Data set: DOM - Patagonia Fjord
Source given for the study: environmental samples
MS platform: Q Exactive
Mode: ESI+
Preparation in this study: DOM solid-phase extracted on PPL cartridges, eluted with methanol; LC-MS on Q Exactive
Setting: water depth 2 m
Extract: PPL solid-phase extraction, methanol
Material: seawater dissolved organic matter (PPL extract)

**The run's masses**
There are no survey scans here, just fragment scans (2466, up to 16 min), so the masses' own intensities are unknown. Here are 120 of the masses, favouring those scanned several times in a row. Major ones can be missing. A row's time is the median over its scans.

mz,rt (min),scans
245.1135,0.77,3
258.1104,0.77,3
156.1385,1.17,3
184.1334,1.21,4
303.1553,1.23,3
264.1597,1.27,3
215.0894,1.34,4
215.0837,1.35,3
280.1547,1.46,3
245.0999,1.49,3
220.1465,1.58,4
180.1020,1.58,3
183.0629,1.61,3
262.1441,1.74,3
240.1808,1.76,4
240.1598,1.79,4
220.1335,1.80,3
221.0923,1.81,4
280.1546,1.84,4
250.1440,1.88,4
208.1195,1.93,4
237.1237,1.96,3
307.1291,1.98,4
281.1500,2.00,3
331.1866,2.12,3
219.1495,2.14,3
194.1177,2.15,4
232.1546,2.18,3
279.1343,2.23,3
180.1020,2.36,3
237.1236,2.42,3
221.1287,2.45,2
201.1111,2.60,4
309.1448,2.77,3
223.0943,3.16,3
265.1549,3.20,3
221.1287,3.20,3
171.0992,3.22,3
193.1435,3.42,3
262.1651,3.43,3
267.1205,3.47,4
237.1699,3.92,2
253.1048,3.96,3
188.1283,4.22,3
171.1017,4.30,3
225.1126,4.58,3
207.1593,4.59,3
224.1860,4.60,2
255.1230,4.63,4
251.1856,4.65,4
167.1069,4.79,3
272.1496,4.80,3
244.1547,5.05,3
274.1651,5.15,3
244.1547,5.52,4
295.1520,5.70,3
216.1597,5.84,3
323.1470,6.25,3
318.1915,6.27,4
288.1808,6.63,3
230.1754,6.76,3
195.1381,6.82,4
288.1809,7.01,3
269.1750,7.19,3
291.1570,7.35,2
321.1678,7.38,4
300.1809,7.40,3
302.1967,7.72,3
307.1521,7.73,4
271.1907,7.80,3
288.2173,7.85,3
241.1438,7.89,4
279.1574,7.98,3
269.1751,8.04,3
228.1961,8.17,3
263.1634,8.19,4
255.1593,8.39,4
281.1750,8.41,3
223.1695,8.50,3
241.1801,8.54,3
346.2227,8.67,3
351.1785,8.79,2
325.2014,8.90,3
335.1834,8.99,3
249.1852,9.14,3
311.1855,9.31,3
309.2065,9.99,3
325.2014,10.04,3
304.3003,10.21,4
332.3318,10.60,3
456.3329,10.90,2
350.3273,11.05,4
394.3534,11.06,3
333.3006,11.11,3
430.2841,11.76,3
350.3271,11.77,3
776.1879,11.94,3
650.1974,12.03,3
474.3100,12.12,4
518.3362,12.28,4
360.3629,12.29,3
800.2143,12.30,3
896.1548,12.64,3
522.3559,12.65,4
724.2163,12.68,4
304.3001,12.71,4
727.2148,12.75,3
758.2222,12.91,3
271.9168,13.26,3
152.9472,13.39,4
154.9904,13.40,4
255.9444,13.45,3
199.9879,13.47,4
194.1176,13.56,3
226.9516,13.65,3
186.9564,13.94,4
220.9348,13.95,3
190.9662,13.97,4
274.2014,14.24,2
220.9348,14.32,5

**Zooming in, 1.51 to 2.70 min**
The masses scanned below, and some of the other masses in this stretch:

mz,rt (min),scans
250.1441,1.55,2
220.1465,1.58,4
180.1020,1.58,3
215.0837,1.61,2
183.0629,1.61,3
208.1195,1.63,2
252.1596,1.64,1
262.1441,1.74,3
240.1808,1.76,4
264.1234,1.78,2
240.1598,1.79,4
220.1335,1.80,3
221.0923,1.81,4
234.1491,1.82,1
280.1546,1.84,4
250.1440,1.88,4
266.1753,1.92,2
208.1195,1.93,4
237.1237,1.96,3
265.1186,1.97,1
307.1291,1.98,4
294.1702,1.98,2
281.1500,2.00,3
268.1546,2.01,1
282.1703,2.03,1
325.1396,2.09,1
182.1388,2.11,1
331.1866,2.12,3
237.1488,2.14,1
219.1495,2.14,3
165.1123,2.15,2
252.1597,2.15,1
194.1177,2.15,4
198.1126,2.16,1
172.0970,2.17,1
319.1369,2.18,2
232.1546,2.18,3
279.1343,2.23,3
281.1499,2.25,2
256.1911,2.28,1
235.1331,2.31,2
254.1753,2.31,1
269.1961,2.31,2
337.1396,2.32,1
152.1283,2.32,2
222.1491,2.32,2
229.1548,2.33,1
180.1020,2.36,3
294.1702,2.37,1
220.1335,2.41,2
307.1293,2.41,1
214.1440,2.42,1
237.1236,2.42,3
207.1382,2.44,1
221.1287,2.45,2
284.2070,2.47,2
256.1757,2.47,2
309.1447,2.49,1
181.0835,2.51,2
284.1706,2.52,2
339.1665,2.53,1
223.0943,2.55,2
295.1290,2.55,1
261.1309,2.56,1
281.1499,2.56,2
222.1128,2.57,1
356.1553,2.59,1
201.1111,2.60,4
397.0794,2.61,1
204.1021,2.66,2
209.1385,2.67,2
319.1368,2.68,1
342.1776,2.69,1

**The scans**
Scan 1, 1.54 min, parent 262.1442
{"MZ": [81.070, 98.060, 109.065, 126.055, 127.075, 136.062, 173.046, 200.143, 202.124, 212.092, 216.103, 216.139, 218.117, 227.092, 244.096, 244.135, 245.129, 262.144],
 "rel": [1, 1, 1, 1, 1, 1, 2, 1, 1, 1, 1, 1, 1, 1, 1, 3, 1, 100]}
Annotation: Tentative composition C15H20NO3+.

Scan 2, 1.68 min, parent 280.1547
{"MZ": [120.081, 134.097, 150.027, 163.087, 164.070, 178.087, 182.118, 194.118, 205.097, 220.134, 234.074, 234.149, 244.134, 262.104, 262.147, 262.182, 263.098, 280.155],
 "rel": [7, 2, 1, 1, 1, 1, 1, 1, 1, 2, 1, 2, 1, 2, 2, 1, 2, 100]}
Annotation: Assigned product ions: 234.149 C14H20NO2+, 120.081 C8H10N+. The ion is C15H22NO4+.

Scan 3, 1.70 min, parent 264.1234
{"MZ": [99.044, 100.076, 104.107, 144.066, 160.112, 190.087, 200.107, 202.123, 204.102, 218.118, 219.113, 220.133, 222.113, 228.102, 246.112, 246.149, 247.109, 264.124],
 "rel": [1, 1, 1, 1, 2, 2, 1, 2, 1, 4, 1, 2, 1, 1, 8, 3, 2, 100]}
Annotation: Assigned ions: 246.112 C14H16NO3+, 220.133 C13H18NO2+, 218.118 C13H16NO2+, 202.123 C13H16NO+, 190.087 C11H12NO2+, 160.112 C11H14N+. The ion is C14H18NO4+.

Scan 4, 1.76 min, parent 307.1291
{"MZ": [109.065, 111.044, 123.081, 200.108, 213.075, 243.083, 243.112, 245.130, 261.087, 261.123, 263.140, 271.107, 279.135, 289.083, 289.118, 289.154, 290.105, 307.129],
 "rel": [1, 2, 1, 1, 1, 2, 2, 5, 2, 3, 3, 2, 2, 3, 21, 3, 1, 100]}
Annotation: Fragments: 289.118 C15H17N2O4+, 263.140 C14H19N2O3+, 261.123 C14H17N2O3+, 245.130 C14H17N2O2+. The ion is C15H19N2O5+.

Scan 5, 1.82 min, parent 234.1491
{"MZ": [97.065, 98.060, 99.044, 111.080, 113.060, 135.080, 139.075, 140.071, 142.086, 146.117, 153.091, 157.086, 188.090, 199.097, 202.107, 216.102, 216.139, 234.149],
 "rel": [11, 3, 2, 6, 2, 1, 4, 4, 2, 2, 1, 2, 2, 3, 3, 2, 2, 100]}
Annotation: Fragment formulas: 139.075 C8H11O2+, 111.080 C7H11O+, 97.065 C6H9O+. The ion is C14H20NO2+.

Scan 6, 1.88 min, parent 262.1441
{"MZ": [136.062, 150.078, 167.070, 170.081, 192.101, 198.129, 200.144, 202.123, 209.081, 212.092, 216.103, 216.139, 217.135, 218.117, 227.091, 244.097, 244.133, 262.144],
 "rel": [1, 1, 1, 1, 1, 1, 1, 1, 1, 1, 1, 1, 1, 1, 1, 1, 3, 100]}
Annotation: Assigned product ions: 244.133 C15H18NO2+, 216.139 C14H18NO+, 216.103 C13H14NO2+, 202.123 C13H16NO+, 198.129 C14H16N+, 167.070 C9H11O3+. The ion is C15H20NO3+.

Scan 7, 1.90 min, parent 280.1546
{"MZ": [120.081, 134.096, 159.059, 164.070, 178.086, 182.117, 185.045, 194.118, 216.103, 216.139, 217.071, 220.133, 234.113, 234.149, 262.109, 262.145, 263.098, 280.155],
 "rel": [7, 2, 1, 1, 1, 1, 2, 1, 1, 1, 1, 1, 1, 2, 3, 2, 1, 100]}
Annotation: Fragment formulas: 262.145 C15H20NO3+, 120.081 C8H10N+. The ion is C15H22NO4+.

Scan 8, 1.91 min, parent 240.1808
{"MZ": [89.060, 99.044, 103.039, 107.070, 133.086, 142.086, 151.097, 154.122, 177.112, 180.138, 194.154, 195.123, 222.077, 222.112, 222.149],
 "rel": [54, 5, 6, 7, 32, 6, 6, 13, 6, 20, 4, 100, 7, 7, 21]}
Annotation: Peaks explained: 195.123 C8H19O5+, 177.112 C8H17O4+, 154.122 C9H16NO+, 107.070 C4H11O3+, 103.039 C4H7O3+, 89.060 C4H9O2+. Likely formula C10H22O5 ([M+NH4]+, ion C10H26NO5+). Class: Organooxygen compounds.
Ranked candidates for C10H22O5 [M+NH4]+: 3,6,9,12-Tetraoxatetradecan-1-ol, CCOCCOCCOCCOCCO: 0.43 | none of these: 0.57

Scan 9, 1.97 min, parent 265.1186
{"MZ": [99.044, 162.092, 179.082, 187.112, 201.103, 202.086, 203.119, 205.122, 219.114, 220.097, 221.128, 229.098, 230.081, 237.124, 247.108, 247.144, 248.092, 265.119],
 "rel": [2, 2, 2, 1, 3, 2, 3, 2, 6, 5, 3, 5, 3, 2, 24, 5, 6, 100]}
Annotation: Assigned ions: 248.092 C13H14NO4+, 247.108 C13H15N2O3+, 229.098 C13H13N2O2+, 220.097 C12H14NO3+. The ion is C13H17N2O4+.

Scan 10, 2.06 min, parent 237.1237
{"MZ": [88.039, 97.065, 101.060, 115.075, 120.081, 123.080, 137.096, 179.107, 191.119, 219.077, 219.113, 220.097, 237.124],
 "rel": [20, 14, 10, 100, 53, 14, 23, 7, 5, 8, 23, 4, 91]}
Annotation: Assigned ions: 120.081 C8H10N+, 115.075 C6H11O2+. The ion is C12H17N2O3+.

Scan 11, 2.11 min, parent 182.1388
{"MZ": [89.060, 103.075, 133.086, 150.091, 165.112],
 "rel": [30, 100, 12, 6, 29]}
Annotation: Peaks explained: 165.112 C7H17O4+, 133.086 C6H13O3+, 103.075 C5H11O2+, 89.060 C4H9O2+. [M+NH4]+ of C7H16O4, probably Triethylene glycol monomethyl ether, COCCOCCOCCO. Class: Organooxygen compounds.
Ranked candidates for C7H16O4 [M+NH4]+: Triethylene glycol monomethyl ether, COCCOCCOCCO: 0.80 | none of these: 0.20

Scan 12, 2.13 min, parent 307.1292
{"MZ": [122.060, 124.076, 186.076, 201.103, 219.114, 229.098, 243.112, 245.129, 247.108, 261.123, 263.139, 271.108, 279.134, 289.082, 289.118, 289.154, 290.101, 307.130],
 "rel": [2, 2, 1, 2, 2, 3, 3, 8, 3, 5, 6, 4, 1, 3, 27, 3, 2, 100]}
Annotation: Fragment formulas: 289.118 C15H17N2O4+, 263.139 C14H19N2O3+, 245.129 C14H17N2O2+. The ion is C15H19N2O5+.

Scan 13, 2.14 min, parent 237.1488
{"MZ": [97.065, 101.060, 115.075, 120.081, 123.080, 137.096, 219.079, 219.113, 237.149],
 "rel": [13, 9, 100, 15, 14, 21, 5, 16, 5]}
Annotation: Ranked ion formulas (unconfirmed): C14H21O3+ 0.88. If C14H21O3+: assigned product ions: 137.096 C9H13O+, 115.075 C6H11O2+, 97.065 C6H9O+.

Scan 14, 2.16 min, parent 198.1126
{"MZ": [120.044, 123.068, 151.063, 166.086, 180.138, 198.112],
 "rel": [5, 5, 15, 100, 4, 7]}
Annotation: Fragment formulas: 166.086 C9H12NO2+, 120.044 C7H6NO+. Likely formula C10H15NO3 ([M+H]+, ion C10H16NO3+).

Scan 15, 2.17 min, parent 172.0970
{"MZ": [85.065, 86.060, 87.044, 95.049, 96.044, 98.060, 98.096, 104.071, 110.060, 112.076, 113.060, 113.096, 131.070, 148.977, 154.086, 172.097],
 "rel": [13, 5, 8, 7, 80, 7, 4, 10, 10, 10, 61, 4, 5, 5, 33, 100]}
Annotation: Fragments: 154.086 C8H12NO2+, 113.060 C6H9O2+, 96.044 C5H6NO+, 85.065 C5H9O+. The ion is C8H14NO3+.

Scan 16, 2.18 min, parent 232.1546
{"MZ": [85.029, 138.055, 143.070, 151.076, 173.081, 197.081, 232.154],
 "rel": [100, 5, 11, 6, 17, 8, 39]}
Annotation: Peaks explained: 173.081 C8H13O4+, 151.076 C9H11O2+, 143.070 C7H11O3+, 85.029 C4H5O2+. Level 3: CAR 4:0 | C11H21NO4 | [M+H]+.

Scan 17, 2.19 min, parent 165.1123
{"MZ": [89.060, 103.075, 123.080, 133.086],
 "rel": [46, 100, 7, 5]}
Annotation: Appears at about the same time as scan 11, and together they fit one molecule, C7H16O4, as [M+NH4]+ there and [M+H]+ here. [M+H]+ of C7H16O4, probably Triethylene glycol monomethyl ether, COCCOCCOCCO. Class: Organooxygen compounds.
Ranked candidates for C7H16O4 [M+H]+: Triethylene glycol monomethyl ether, COCCOCCOCCO: 0.74 | none of these: 0.26

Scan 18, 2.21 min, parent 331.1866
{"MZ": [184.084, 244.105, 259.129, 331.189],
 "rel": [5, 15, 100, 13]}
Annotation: Ranked ion formulas (unconfirmed): C15H27N2O6+ 0.64. If right, neutral C15H26N2O6, [M+H]+.

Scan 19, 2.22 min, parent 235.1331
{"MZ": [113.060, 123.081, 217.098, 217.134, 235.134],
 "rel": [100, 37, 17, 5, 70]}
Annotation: Likely formula C14H18O3 ([M+H]+, ion C14H19O3+).

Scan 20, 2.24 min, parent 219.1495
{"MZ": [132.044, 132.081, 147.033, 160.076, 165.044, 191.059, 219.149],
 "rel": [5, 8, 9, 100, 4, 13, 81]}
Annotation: Assigned ions: 160.076 C10H10NO+, 132.081 C9H10N+, 132.044 C8H6NO+. The ion is C13H19N2O+.

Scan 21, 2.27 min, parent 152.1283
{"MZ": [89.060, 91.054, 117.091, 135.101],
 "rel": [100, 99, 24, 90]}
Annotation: Peaks explained: 135.101 C6H15O3+, 117.091 C6H13O2+, 89.060 C4H9O2+. [M+NH4]+ of C6H14O3, probably 2-(2-Ethoxyethoxy)ethanol, CCOCCOCCO.
Ranked candidates for C6H14O3 [M+NH4]+: 2-(2-Ethoxyethoxy)ethanol, CCOCCOCCO: 0.74 | none of these: 0.26

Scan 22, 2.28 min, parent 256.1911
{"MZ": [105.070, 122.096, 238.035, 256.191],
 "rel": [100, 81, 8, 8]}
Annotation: Peaks explained: 122.096 C8H12N+, 105.070 C8H9+. The ion is C14H26NO3+.

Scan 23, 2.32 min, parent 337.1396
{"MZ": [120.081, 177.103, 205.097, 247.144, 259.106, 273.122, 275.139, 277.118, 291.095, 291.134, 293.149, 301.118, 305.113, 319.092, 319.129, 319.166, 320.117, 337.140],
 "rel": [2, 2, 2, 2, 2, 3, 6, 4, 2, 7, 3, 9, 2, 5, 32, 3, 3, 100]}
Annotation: Tentative composition C16H21N2O6+.

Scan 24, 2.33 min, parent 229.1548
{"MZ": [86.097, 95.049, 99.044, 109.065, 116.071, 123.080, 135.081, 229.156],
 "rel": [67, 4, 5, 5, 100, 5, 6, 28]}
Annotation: Fragments: 135.081 C9H11O+, 116.071 C5H10NO2+, 99.044 C5H7O2+, 86.097 C5H12N+. Likely formula C11H20N2O3 ([M+H]+, ion C11H21N2O3+). Class: Carboxylic acids and derivatives.
Ranked candidates for C11H20N2O3 [M+H]+: H-Ile-Pro-OH, CCC(C)C(N)C(=O)N1CCCC1C(=O)O: 0.18 | Leucylproline, CC(C)CC(N)C(=O)N1CCCC1C(=O)O: 0.14 | none of these: 0.68

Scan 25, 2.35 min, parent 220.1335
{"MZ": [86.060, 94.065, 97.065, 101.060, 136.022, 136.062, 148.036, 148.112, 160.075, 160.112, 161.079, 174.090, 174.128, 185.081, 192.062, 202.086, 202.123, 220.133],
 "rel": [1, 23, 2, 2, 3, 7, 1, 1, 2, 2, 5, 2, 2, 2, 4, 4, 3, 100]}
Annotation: Fragment formulas: 202.123 C13H16NO+, 174.128 C12H16N+, 174.090 C11H12NO+, 160.112 C11H14N+, 160.075 C10H10NO+, 94.065 C6H8N+. The ion is C13H18NO2+.

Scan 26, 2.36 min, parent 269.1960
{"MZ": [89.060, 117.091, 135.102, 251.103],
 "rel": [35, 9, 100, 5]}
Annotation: Appears at about the same time as scan 21, and together they fit one molecule, C6H14O3, as [M+NH4]+ there and [2M+H]+ here. That would make the ion C12H29O6+.

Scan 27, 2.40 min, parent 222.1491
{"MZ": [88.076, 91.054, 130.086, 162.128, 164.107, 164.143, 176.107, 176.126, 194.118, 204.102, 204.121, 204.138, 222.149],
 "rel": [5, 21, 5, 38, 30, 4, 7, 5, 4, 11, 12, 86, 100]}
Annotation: Fragments: 204.138 C13H18NO+, 162.128 C11H16N+. The ion is C13H20NO2+.

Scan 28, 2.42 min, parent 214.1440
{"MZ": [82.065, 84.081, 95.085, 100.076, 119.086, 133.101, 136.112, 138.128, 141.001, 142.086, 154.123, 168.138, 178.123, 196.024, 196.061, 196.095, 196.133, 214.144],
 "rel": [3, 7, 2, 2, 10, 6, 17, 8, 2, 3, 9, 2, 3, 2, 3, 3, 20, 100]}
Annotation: Peaks explained: 196.133 C11H18NO2+, 154.123 C9H16NO+, 138.128 C9H16N+, 136.112 C9H14N+, 119.086 C9H11+, 84.081 C5H10N+. The ion is C11H20NO3+.

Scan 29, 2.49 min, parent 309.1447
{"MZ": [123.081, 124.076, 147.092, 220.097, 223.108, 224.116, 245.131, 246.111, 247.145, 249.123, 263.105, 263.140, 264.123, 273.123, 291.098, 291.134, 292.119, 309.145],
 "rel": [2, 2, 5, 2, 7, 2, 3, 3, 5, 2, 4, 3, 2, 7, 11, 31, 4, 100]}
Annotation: Assigned ions: 291.134 C15H19N2O4+, 273.123 C15H17N2O3+, 223.108 C11H15N2O3+, 147.092 C9H11N2+. The ion is C15H21N2O5+.

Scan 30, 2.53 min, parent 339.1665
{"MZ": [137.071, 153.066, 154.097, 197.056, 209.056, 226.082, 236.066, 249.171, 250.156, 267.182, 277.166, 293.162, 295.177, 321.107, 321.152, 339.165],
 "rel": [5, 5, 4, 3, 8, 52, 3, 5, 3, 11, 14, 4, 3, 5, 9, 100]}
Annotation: Fragments: 277.166 C14H21N4O2+, 267.182 C13H23N4O2+, 226.082 C9H12N3O4+, 209.056 C9H9N2O4+. Tentative composition C15H23N4O5+.

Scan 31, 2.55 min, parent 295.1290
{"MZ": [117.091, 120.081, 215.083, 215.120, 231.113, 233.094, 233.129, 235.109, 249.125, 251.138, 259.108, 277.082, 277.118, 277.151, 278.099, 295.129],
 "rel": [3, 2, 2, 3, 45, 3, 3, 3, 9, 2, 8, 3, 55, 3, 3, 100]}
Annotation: Fragment formulas: 277.118 C14H17N2O4+, 259.108 C14H15N2O3+, 233.129 C13H17N2O2+, 231.113 C13H15N2O2+, 120.081 C8H10N+, 117.091 C6H13O2+. The ion is C14H19N2O5+.

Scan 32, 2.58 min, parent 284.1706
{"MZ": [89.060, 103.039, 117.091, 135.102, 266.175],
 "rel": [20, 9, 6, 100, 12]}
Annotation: Likely formula C11H22O7 ([M+NH4]+, ion C11H26NO7+). This scan alone may not settle the call.
Ranked candidates for C11H22O7 [M+NH4]+: O=COCCOCCOCCOCCOCCO (in silico): 0.17 | none of these: 0.83

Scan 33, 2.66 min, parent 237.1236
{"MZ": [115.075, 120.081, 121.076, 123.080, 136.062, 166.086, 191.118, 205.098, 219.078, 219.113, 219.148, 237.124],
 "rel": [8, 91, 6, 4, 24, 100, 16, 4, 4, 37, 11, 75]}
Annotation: Fragments: 219.113 C12H15N2O2+, 191.118 C11H15N2O+, 166.086 C9H12NO2+, 121.076 C7H9N2+, 120.081 C8H10N+, 115.075 C6H11O2+. [M+H]+ of C12H16N2O3; a weak lead is Ala-phe, CC(N)C(=O)NC(Cc1ccccc1)C(=O)O or something close to it.

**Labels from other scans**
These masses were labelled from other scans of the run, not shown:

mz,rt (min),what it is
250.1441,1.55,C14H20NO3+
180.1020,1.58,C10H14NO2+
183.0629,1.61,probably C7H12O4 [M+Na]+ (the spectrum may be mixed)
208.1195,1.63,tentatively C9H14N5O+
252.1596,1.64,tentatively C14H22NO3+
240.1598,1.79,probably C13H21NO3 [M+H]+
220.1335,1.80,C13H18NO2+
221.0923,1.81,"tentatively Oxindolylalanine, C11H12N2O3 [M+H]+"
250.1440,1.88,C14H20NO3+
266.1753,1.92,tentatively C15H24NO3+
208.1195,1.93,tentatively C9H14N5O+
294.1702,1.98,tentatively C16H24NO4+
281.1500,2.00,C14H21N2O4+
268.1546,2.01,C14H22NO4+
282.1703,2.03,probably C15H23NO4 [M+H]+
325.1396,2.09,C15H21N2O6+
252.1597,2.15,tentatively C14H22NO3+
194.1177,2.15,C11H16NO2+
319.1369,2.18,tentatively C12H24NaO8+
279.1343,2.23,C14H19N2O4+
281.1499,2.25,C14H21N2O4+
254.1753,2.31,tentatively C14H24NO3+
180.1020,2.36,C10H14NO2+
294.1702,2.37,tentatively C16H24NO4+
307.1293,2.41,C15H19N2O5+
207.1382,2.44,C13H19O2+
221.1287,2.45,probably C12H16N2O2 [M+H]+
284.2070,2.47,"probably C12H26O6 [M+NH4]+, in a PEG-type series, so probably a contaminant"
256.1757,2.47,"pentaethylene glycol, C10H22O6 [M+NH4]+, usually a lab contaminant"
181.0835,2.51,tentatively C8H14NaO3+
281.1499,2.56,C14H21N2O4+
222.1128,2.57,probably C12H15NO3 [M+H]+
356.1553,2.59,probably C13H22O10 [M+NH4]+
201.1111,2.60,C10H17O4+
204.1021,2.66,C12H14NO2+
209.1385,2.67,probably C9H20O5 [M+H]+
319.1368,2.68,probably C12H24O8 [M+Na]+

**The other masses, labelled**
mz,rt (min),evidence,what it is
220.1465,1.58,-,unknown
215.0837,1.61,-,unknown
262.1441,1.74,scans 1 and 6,tentatively C15H20NO3+
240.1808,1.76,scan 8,probably C10H22O5 [M+NH4]+
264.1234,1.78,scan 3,C14H18NO4+
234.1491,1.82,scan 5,C14H20NO2+
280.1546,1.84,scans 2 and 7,C15H22NO4+
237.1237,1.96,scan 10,C12H17N2O3+
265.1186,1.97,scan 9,C13H17N2O4+
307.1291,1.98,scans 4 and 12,C15H19N2O5+
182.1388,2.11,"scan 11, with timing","probably [M+NH4]+ of the molecule that gives 165.1123 (likely Triethylene glycol monomethyl ether), usually a lab contaminant"
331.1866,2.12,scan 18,unknown
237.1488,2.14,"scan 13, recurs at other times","unknown (perhaps background, or a peak's tail)"
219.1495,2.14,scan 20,C13H19N2O+
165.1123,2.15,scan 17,"likely Triethylene glycol monomethyl ether, C7H16O4 [M+H]+, usually a lab contaminant"
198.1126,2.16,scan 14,probably C10H15NO3 [M+H]+
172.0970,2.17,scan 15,C8H14NO3+
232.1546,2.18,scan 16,"CAR 4:0, C11H21NO4 [M+H]+"
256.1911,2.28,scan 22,C14H26NO3+
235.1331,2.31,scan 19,probably C14H18O3 [M+H]+
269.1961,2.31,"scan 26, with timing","probably [2M+H]+ of the molecule that gives 152.1283 (likely 2-(2-Ethoxyethoxy)ethanol), usually a lab contaminant"
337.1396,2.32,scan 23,tentatively C16H21N2O6+
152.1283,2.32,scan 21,"likely 2-(2-Ethoxyethoxy)ethanol, C6H14O3 [M+NH4]+, usually a lab contaminant"
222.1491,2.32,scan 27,C13H20NO2+
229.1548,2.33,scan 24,probably C11H20N2O3 [M+H]+
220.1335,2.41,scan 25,C13H18NO2+
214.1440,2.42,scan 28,C11H20NO3+
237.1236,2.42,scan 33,"tentatively Ala-phe or an isomer, C12H16N2O3 [M+H]+"
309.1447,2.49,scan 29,C15H21N2O5+
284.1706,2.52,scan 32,probably C11H22O7 [M+NH4]+
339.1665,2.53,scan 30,tentatively C15H23N4O5+
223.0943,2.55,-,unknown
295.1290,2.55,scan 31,C14H19N2O5+
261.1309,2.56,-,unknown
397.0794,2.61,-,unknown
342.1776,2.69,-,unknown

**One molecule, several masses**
- At 2.15 min, 2 masses probably come from one molecule, likely Triethylene glycol monomethyl ether (C7H16O4), usually a lab contaminant: 165.1123 [M+H]+ and 182.1388 [M+NH4]+.
- At 2.32 min, 2 masses probably come from one molecule, likely 2-(2-Ethoxyethoxy)ethanol (C6H14O3), usually a lab contaminant: 152.1283 [M+NH4]+ and 269.1961 [2M+H]+.